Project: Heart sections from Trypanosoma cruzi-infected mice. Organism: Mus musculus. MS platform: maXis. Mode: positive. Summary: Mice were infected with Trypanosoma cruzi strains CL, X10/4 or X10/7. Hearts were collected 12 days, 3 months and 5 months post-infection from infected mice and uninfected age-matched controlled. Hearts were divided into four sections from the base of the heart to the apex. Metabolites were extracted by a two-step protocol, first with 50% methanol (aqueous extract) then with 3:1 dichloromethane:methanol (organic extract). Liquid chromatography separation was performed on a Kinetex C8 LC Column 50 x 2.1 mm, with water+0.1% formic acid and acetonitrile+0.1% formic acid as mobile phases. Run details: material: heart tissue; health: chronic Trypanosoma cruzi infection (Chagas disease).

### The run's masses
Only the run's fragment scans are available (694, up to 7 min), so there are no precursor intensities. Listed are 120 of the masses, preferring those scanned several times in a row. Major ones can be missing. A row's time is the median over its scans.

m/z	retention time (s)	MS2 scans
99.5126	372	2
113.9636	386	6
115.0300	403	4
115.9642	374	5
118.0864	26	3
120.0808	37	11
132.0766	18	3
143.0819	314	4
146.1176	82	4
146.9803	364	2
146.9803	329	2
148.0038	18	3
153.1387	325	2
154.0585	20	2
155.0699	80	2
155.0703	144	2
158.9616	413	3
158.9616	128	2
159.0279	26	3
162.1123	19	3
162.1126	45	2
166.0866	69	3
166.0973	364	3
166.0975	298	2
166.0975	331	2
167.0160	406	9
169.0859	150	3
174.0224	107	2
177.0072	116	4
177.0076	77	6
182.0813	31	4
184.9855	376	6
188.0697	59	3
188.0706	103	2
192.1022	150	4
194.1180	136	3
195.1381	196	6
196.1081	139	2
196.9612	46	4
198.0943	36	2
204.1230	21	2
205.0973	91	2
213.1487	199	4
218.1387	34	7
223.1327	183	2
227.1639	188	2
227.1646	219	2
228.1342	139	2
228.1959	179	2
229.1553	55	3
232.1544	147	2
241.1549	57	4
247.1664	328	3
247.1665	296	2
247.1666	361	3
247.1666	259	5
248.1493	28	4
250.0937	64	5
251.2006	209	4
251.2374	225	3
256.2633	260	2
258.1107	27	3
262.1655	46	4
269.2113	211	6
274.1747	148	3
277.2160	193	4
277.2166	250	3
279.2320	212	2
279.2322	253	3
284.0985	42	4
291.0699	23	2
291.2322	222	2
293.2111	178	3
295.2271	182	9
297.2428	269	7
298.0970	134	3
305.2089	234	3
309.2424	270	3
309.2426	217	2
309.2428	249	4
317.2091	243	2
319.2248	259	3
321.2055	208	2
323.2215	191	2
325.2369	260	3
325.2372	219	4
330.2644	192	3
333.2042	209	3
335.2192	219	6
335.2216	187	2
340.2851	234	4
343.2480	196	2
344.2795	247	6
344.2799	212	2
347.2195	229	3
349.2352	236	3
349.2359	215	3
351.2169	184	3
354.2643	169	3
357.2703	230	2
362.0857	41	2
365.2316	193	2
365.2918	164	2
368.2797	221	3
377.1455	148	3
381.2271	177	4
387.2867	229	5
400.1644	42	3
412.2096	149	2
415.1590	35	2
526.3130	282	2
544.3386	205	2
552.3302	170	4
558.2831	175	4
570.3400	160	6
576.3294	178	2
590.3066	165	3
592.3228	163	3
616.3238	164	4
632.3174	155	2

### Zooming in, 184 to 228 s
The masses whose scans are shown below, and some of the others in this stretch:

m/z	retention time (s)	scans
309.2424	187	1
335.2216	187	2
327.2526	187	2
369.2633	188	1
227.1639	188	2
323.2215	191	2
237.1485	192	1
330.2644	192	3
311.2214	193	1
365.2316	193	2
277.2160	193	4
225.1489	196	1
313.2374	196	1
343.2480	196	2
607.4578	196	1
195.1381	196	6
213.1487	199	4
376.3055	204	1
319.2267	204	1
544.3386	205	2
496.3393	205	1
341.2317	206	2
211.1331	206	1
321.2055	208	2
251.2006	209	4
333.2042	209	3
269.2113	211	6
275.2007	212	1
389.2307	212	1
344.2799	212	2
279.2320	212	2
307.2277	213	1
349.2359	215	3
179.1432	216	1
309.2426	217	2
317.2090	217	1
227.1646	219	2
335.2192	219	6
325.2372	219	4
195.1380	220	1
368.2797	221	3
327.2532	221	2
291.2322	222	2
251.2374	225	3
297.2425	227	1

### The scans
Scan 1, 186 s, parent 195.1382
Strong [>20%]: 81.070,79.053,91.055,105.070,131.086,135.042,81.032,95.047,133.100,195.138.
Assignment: The ion is C12H19O2+.
Fragment ions:
  195.138 = C12H19O2+ precursor
  133.100 = C10H13+ (loss of C2H6O2)
  131.086 = C10H11+
  105.070 = C8H9+ (loss of C4H10O2)
  91.055 = C7H7+
  81.070 = C6H9+
  79.053 = C6H7+

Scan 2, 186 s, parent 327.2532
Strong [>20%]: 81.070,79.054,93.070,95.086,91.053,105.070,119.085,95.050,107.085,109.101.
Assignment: The ion is C19H35O4+.
Fragment ions:
  119.085 = C9H11+
  109.101 = C8H13+
  107.085 = C8H11+
  105.070 = C8H9+
  95.086 = C7H11+
  95.050 = C6H7O+
  93.070 = C7H9+
  91.053 = C7H7+
  81.070 = C6H9+
  79.054 = C6H7+

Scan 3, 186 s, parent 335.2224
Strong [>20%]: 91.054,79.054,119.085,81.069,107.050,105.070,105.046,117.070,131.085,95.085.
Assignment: The ion is C20H31O4+.
Fragment ions:
  131.085 = C10H11+
  119.085 = C9H11+
  117.070 = C9H9+
  107.050 = C7H7O+
  105.070 = C8H9+
  95.085 = C7H11+
  91.054 = C7H7+
  81.069 = C6H9+
  79.054 = C6H7+

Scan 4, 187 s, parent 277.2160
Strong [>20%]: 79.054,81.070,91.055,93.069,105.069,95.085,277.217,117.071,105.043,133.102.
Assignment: The ion is C18H29O2+.
Fragment ions:
  277.217 = C18H29O2+ precursor
  133.102 = C10H13+
  117.071 = C9H9+
  105.069 = C8H9+
  95.085 = C7H11+
  93.069 = C7H9+
  91.055 = C7H7+
  81.070 = C6H9+
  79.054 = C6H7+

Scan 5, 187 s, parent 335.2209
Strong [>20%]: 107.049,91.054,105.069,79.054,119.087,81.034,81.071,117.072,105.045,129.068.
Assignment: The ion is C20H31O4+.
Fragment ions:
  119.087 = C9H11+
  107.049 = C7H7O+
  105.069 = C8H9+
  91.054 = C7H7+
  81.071 = C6H9+
  81.034 = C5H5O+
  79.054 = C6H7+

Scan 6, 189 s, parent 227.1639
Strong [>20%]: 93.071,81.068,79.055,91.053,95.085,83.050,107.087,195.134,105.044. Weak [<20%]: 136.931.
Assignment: The ion is C13H23O3+.
Fragment ions:
  95.085 = C7H11+
  93.071 = C7H9+
  91.053 = C7H7+
  83.050 = C5H7O+
  81.068 = C6H9+
  79.055 = C6H7+

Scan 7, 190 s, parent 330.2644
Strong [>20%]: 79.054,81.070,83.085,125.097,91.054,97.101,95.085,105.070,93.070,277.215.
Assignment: Likely formula C18H32O4 ([M+NH4]+, ion C18H36NO4+).
Fragment ions:
  277.215 = C18H29O2+ (loss of 2 H2O + NH3)
  125.097 = C8H13O+
  105.070 = C8H9+
  97.101 = C7H13+
  95.085 = C7H11+
  93.070 = C7H9+
  91.054 = C7H7+
  83.085 = C6H11+
  81.070 = C6H9+
  79.054 = C6H7+

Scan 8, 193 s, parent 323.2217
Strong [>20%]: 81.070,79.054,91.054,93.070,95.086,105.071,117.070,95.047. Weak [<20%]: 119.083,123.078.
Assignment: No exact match. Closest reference: 8-[3-oxo-2-[(E)-pent-2-enyl]cyclopenten-1-yl]octanoic acid, CCC=CCC1=C(CCCCCCCC(=O)O)CCC1=O ([M+H]+ 293.2111), shifted by +30.0106 (+CH2O). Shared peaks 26, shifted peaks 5. So [M+H]+ of C19H30O4. The link is tentative.
Fragment ions:
  117.070 = C9H9+
  105.071 = C8H9+
  95.086 = C7H11+
  93.070 = C7H9+
  91.054 = C7H7+
  81.070 = C6H9+
  79.054 = C6H7+

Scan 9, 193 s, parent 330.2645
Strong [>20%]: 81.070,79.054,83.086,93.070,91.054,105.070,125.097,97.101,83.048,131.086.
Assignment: Likely formula C18H32O4 ([M+NH4]+, ion C18H36NO4+).
Fragment ions:
  131.086 = C10H11+
  125.097 = C8H13O+
  105.070 = C8H9+
  97.101 = C7H13+
  93.070 = C7H9+
  91.054 = C7H7+
  83.086 = C6H11+
  83.048 = C5H7O+
  81.070 = C6H9+
  79.054 = C6H7+

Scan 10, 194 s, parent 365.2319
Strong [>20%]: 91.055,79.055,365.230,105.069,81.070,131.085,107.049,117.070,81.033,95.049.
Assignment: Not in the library, but it fragments like 2(3H)-Furanone, 5-[4-[1-(acetyloxy)-4-oxo-5-[(2Z)-2-penten-1-yl]-2-cyclopenten-1-yl]butyl]dihydro- (CCC=CCC1C(=O)C=CC1(CCCCC1CCC(=O)O1)OC(C)=O) offset by +16.0313 = +CH4. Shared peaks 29, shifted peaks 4. Formula C21H32O5, [M+H]+. Treat the relationship as a lead only.
Fragment ions:
  365.230 = C21H33O5+ precursor
  131.085 = C10H11+
  117.070 = C9H9+
  107.049 = C7H7O+
  105.069 = C8H9+
  95.049 = C6H7O+
  91.055 = C7H7+
  81.070 = C6H9+
  79.055 = C6H7+

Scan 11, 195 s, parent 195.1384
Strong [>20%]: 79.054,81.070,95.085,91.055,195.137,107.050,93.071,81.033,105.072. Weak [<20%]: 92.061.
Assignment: The ion is C12H19O2+.
Fragment ions:
  195.137 = C12H19O2+ precursor
  107.050 = C7H7O+ (loss of C5H12O)
  95.085 = C7H11+
  93.071 = C7H9+
  91.055 = C7H7+
  81.070 = C6H9+
  81.033 = C5H5O+
  79.054 = C6H7+

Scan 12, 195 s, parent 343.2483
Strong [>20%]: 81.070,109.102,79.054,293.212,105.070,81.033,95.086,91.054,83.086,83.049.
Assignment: Likely formula C19H34O5 ([M+H]+, ion C19H35O5+).
Fragment ions:
  293.212 = C18H29O3+
  109.102 = C8H13+
  105.070 = C8H9+
  95.086 = C7H11+
  91.054 = C7H7+
  83.086 = C6H11+
  83.049 = C5H7O+
  81.070 = C6H9+
  81.033 = C5H5O+
  79.054 = C6H7+

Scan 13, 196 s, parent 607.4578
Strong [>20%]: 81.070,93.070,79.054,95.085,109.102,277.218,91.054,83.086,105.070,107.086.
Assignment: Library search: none. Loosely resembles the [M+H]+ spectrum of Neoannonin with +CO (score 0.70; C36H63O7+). Ranked ion formulas (unconfirmed): C36H63O7+ 0.42. Small ions: 109.102 C8H13+, 83.086 C6H11+, 81.070 C6H9+, 79.054 C6H7+.

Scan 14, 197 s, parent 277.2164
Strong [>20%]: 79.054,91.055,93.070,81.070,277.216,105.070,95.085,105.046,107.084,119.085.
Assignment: Appears at about the same time as scan 7, and together they fit one molecule, C18H32O4, as [M+NH4]+ there and [M+H-2H2O]+ here. That would make the ion C18H29O2+.
Fragment ions:
  277.216 = C18H29O2+ precursor
  119.085 = C9H11+
  107.084 = C8H11+
  105.070 = C8H9+
  95.085 = C7H11+
  93.070 = C7H9+
  91.055 = C7H7+
  81.070 = C6H9+
  79.054 = C6H7+

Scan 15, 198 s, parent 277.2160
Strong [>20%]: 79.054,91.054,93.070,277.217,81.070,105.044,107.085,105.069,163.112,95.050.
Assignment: Appears at about the same time as scan 7, and together they fit one molecule, C18H32O4, as [M+NH4]+ there and [M+H-2H2O]+ here. So this ion is probably C18H29O2+.
Fragment ions:
  277.217 = C18H29O2+ precursor
  163.112 = C11H15O+
  107.085 = C8H11+
  105.069 = C8H9+
  95.050 = C6H7O+
  93.070 = C7H9+
  91.054 = C7H7+
  81.070 = C6H9+
  79.054 = C6H7+

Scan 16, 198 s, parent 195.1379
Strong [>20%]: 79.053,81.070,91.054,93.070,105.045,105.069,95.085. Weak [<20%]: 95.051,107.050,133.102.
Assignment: The ion is C12H19O2+.
Fragment ions:
  133.102 = C10H13+ (loss of C2H6O2)
  107.050 = C7H7O+ (loss of C5H12O)
  105.069 = C8H9+ (loss of C4H10O2)
  95.085 = C7H11+
  95.051 = C6H7O+
  93.070 = C7H9+
  91.054 = C7H7+
  81.070 = C6H9+
  79.053 = C6H7+

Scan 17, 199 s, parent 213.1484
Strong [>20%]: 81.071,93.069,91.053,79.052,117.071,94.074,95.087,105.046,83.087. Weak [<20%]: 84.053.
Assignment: The ion is C12H21O3+.
Fragment ions:
  117.071 = C9H9+
  95.087 = C7H11+
  93.069 = C7H9+
  91.053 = C7H7+
  83.087 = C6H11+
  81.071 = C6H9+

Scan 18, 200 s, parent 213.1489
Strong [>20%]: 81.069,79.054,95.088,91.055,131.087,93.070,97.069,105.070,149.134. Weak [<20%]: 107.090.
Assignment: The ion is C12H21O3+.
Fragment ions:
  149.134 = C11H17+ (loss of CH2O2 + H2O)
  131.087 = C10H11+
  105.070 = C8H9+
  93.070 = C7H9+
  91.055 = C7H7+
  81.069 = C6H9+
  79.054 = C6H7+

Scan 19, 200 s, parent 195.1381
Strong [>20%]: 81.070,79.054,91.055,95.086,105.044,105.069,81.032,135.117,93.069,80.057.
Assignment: The ion is C12H19O2+.
Fragment ions:
  135.117 = C10H15+ (loss of C2H4O2)
  105.069 = C8H9+ (loss of C4H10O2)
  95.086 = C7H11+
  93.069 = C7H9+
  91.055 = C7H7+
  81.070 = C6H9+
  79.054 = C6H7+

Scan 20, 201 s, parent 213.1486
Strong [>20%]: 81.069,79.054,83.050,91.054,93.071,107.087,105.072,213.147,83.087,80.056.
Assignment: The ion is C12H21O3+.
Fragment ions:
  213.147 = C12H21O3+ precursor
  107.087 = C8H11+
  93.071 = C7H9+
  91.054 = C7H7+
  83.050 = C5H7O+
  81.069 = C6H9+
  79.054 = C6H7+

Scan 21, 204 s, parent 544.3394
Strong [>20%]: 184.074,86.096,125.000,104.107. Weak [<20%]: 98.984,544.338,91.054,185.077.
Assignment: Lipid: LPC 20:4 (C28H50NO7P, [M+H]+).
Fragment ions:
  544.338 = C28H51NO7P+ precursor
  184.074 = C5H15NO4P+
  125.000 = C2H6O4P+
  104.107 = C5H14NO+
  98.984 = H4O4P+
  91.054 = C7H7+
  86.096 = C5H12N+

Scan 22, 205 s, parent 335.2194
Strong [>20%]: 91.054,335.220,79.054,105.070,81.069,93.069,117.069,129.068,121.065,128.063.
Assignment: The ion is C20H31O4+.
Fragment ions:
  335.220 = C20H31O4+ precursor
  129.068 = C10H9+
  121.065 = C8H9O+
  117.069 = C9H9+
  105.070 = C8H9+
  93.069 = C7H9+
  91.054 = C7H7+
  81.069 = C6H9+
  79.054 = C6H7+

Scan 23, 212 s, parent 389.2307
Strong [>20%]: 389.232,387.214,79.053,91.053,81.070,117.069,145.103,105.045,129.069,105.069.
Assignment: Tentative composition C23H33O5+. A better scan would help confirm this.
Fragment ions:
  389.232 = C23H33O5+ precursor
  129.069 = C10H9+
  117.069 = C9H9+
  105.069 = C8H9+
  91.053 = C7H7+
  81.070 = C6H9+
  79.053 = C6H7+

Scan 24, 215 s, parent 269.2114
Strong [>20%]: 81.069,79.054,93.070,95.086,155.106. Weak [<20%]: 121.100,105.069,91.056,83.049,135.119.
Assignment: The ion is C16H29O3+.
Fragment ions:
  155.106 = C9H15O2+
  121.100 = C9H13+
  105.069 = C8H9+
  95.086 = C7H11+
  93.070 = C7H9+
  83.049 = C5H7O+
  81.069 = C6H9+
  79.054 = C6H7+

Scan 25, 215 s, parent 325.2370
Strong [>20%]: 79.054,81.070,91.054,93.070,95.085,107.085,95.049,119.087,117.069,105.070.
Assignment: The ion is C19H33O4+.
Fragment ions:
  119.087 = C9H11+
  117.069 = C9H9+
  107.085 = C8H11+
  105.070 = C8H9+
  95.085 = C7H11+
  95.049 = C6H7O+
  93.070 = C7H9+
  91.054 = C7H7+
  81.070 = C6H9+
  79.054 = C6H7+

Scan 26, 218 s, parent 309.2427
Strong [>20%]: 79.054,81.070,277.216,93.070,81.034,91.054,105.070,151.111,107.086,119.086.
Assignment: The ion is C19H33O3+. Class: Fatty Acyls.
Fragment ions:
  277.216 = C18H29O2+ (loss of CH4O)
  151.111 = C10H15O+
  119.086 = C9H11+
  107.086 = C8H11+
  105.070 = C8H9+
  93.070 = C7H9+
  91.054 = C7H7+
  81.070 = C6H9+
  81.034 = C5H5O+
  79.054 = C6H7+

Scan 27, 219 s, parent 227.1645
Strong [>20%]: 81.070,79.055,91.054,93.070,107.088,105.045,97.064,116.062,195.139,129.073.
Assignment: The ion is C13H23O3+.
Fragment ions:
  195.139 = C12H19O2+ (loss of CH4O)
  97.064 = C6H9O+
  93.070 = C7H9+
  91.054 = C7H7+
  81.070 = C6H9+
  79.055 = C6H7+

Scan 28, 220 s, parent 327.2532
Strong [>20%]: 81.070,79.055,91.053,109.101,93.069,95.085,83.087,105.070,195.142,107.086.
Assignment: The ion is C19H35O4+.
Fragment ions:
  109.101 = C8H13+
  107.086 = C8H11+
  105.070 = C8H9+
  95.085 = C7H11+
  93.069 = C7H9+
  91.053 = C7H7+
  83.087 = C6H11+
  81.070 = C6H9+
  79.055 = C6H7+

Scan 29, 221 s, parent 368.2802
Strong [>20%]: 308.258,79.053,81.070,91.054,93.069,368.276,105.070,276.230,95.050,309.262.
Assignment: The ion is C21H38NO4+.
Fragment ions:
  368.276 = C21H38NO4+ precursor
  308.258 = C19H34NO2+ (loss of C2H4O2)
  105.070 = C8H9+
  95.050 = C6H7O+
  93.069 = C7H9+
  91.054 = C7H7+
  81.070 = C6H9+
  79.053 = C6H7+

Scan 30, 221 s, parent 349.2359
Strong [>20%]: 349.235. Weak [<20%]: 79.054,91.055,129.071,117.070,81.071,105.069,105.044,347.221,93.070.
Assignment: The ion is C19H34NaO4+. Another ion of the same compound would help confirm this.
Fragment ions:
  349.235 = C19H34NaO4+ precursor
  129.071 = C10H9+
  117.070 = C9H9+
  93.070 = C7H9+
  91.055 = C7H7+
  81.071 = C6H9+
  79.054 = C6H7+

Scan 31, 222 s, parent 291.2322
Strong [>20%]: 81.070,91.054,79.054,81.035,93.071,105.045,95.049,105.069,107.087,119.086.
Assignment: The ion is C19H31O2+.
Fragment ions:
  119.086 = C9H11+
  107.087 = C8H11+
  105.069 = C8H9+
  95.049 = C6H7O+
  93.071 = C7H9+
  91.054 = C7H7+
  81.070 = C6H9+
  81.035 = C5H5O+
  79.054 = C6H7+

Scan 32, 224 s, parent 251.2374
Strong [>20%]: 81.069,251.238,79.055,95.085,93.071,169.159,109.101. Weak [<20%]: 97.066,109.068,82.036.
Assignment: The ion is C17H31O+.
Fragment ions:
  251.238 = C17H31O+ precursor
  169.159 = C11H21O+ (loss of C6H10)
  109.101 = C8H13+
  97.066 = C6H9O+
  95.085 = C7H11+
  93.071 = C7H9+
  81.069 = C6H9+
  79.055 = C6H7+

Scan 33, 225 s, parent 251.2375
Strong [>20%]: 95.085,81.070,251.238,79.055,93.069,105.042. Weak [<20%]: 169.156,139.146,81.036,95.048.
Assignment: The ion is C17H31O+.
Fragment ions:
  251.238 = C17H31O+ precursor
  139.146 = C10H19+
  95.085 = C7H11+
  95.048 = C6H7O+
  93.069 = C7H9+
  81.070 = C6H9+
  79.055 = C6H7+

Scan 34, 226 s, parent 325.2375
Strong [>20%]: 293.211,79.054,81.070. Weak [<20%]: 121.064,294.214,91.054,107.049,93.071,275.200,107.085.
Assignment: Likely formula C19H32O4 ([M+H]+, ion C19H33O4+).
Fragment ions:
  293.211 = C18H29O3+ (loss of CH4O)
  275.200 = C18H27O2+
  121.064 = C8H9O+
  107.085 = C8H11+
  107.049 = C7H7O+
  93.071 = C7H9+
  91.054 = C7H7+
  81.070 = C6H9+
  79.054 = C6H7+

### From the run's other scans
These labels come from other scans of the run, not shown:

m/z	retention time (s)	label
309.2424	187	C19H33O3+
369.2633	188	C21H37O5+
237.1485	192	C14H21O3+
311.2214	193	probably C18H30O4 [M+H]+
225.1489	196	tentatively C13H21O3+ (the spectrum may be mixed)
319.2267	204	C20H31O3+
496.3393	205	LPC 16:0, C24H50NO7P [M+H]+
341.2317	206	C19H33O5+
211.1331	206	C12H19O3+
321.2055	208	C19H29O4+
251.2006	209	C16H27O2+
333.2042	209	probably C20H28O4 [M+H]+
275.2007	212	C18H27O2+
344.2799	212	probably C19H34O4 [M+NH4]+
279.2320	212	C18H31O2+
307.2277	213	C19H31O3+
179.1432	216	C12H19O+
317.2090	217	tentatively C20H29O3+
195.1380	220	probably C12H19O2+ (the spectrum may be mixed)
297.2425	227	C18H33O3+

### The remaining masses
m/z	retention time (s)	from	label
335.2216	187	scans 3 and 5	C20H31O4+
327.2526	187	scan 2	C19H35O4+
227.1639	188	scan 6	C13H23O3+
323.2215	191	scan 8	probably C19H30O4 [M+H]+
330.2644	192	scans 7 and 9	probably C18H32O4 [M+NH4]+
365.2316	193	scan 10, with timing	probably C21H32O5 [M+H]+, though it may just be [M+Na]+ of the molecule that gives 343.2480 (C19H34O5)
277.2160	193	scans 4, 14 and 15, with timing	probably [M+H-2H2O]+ of the molecule that gives 330.2644 (C18H32O4)
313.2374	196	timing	probably [M+H]+ of the molecule that gives 330.2644 (C18H32O4)
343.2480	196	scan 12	probably C19H34O5 [M+H]+
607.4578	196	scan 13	not assigned
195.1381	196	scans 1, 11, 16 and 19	C12H19O2+
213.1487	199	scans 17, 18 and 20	C12H21O3+
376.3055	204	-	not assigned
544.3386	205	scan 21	LPC 20:4, C28H50NO7P [M+H]+
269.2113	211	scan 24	C16H29O3+
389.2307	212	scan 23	tentatively C23H33O5+
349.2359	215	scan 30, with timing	probably [M+Na]+ of the molecule that gives 344.2799 (C19H34O4)
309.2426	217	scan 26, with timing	probably [M+H-H2O]+ of the molecule that gives 344.2799 (C19H34O4)
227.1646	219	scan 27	C13H23O3+
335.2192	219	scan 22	C20H31O4+
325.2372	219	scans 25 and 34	probably C19H32O4 [M+H]+
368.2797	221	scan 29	C21H38NO4+
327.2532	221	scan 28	C19H35O4+
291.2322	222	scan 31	C19H31O2+
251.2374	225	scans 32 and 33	C17H31O+

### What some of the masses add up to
- At 192 s, 3 masses probably come from one molecule, C18H32O4: 330.2644 [M+NH4]+, 313.2374 [M+H]+ and 277.2160 [M+H-2H2O]+.
- At 212 s, 3 masses probably come from one molecule, C19H34O4: 344.2799 [M+NH4]+, 349.2359 [M+Na]+ and 309.2426 [M+H-H2O]+.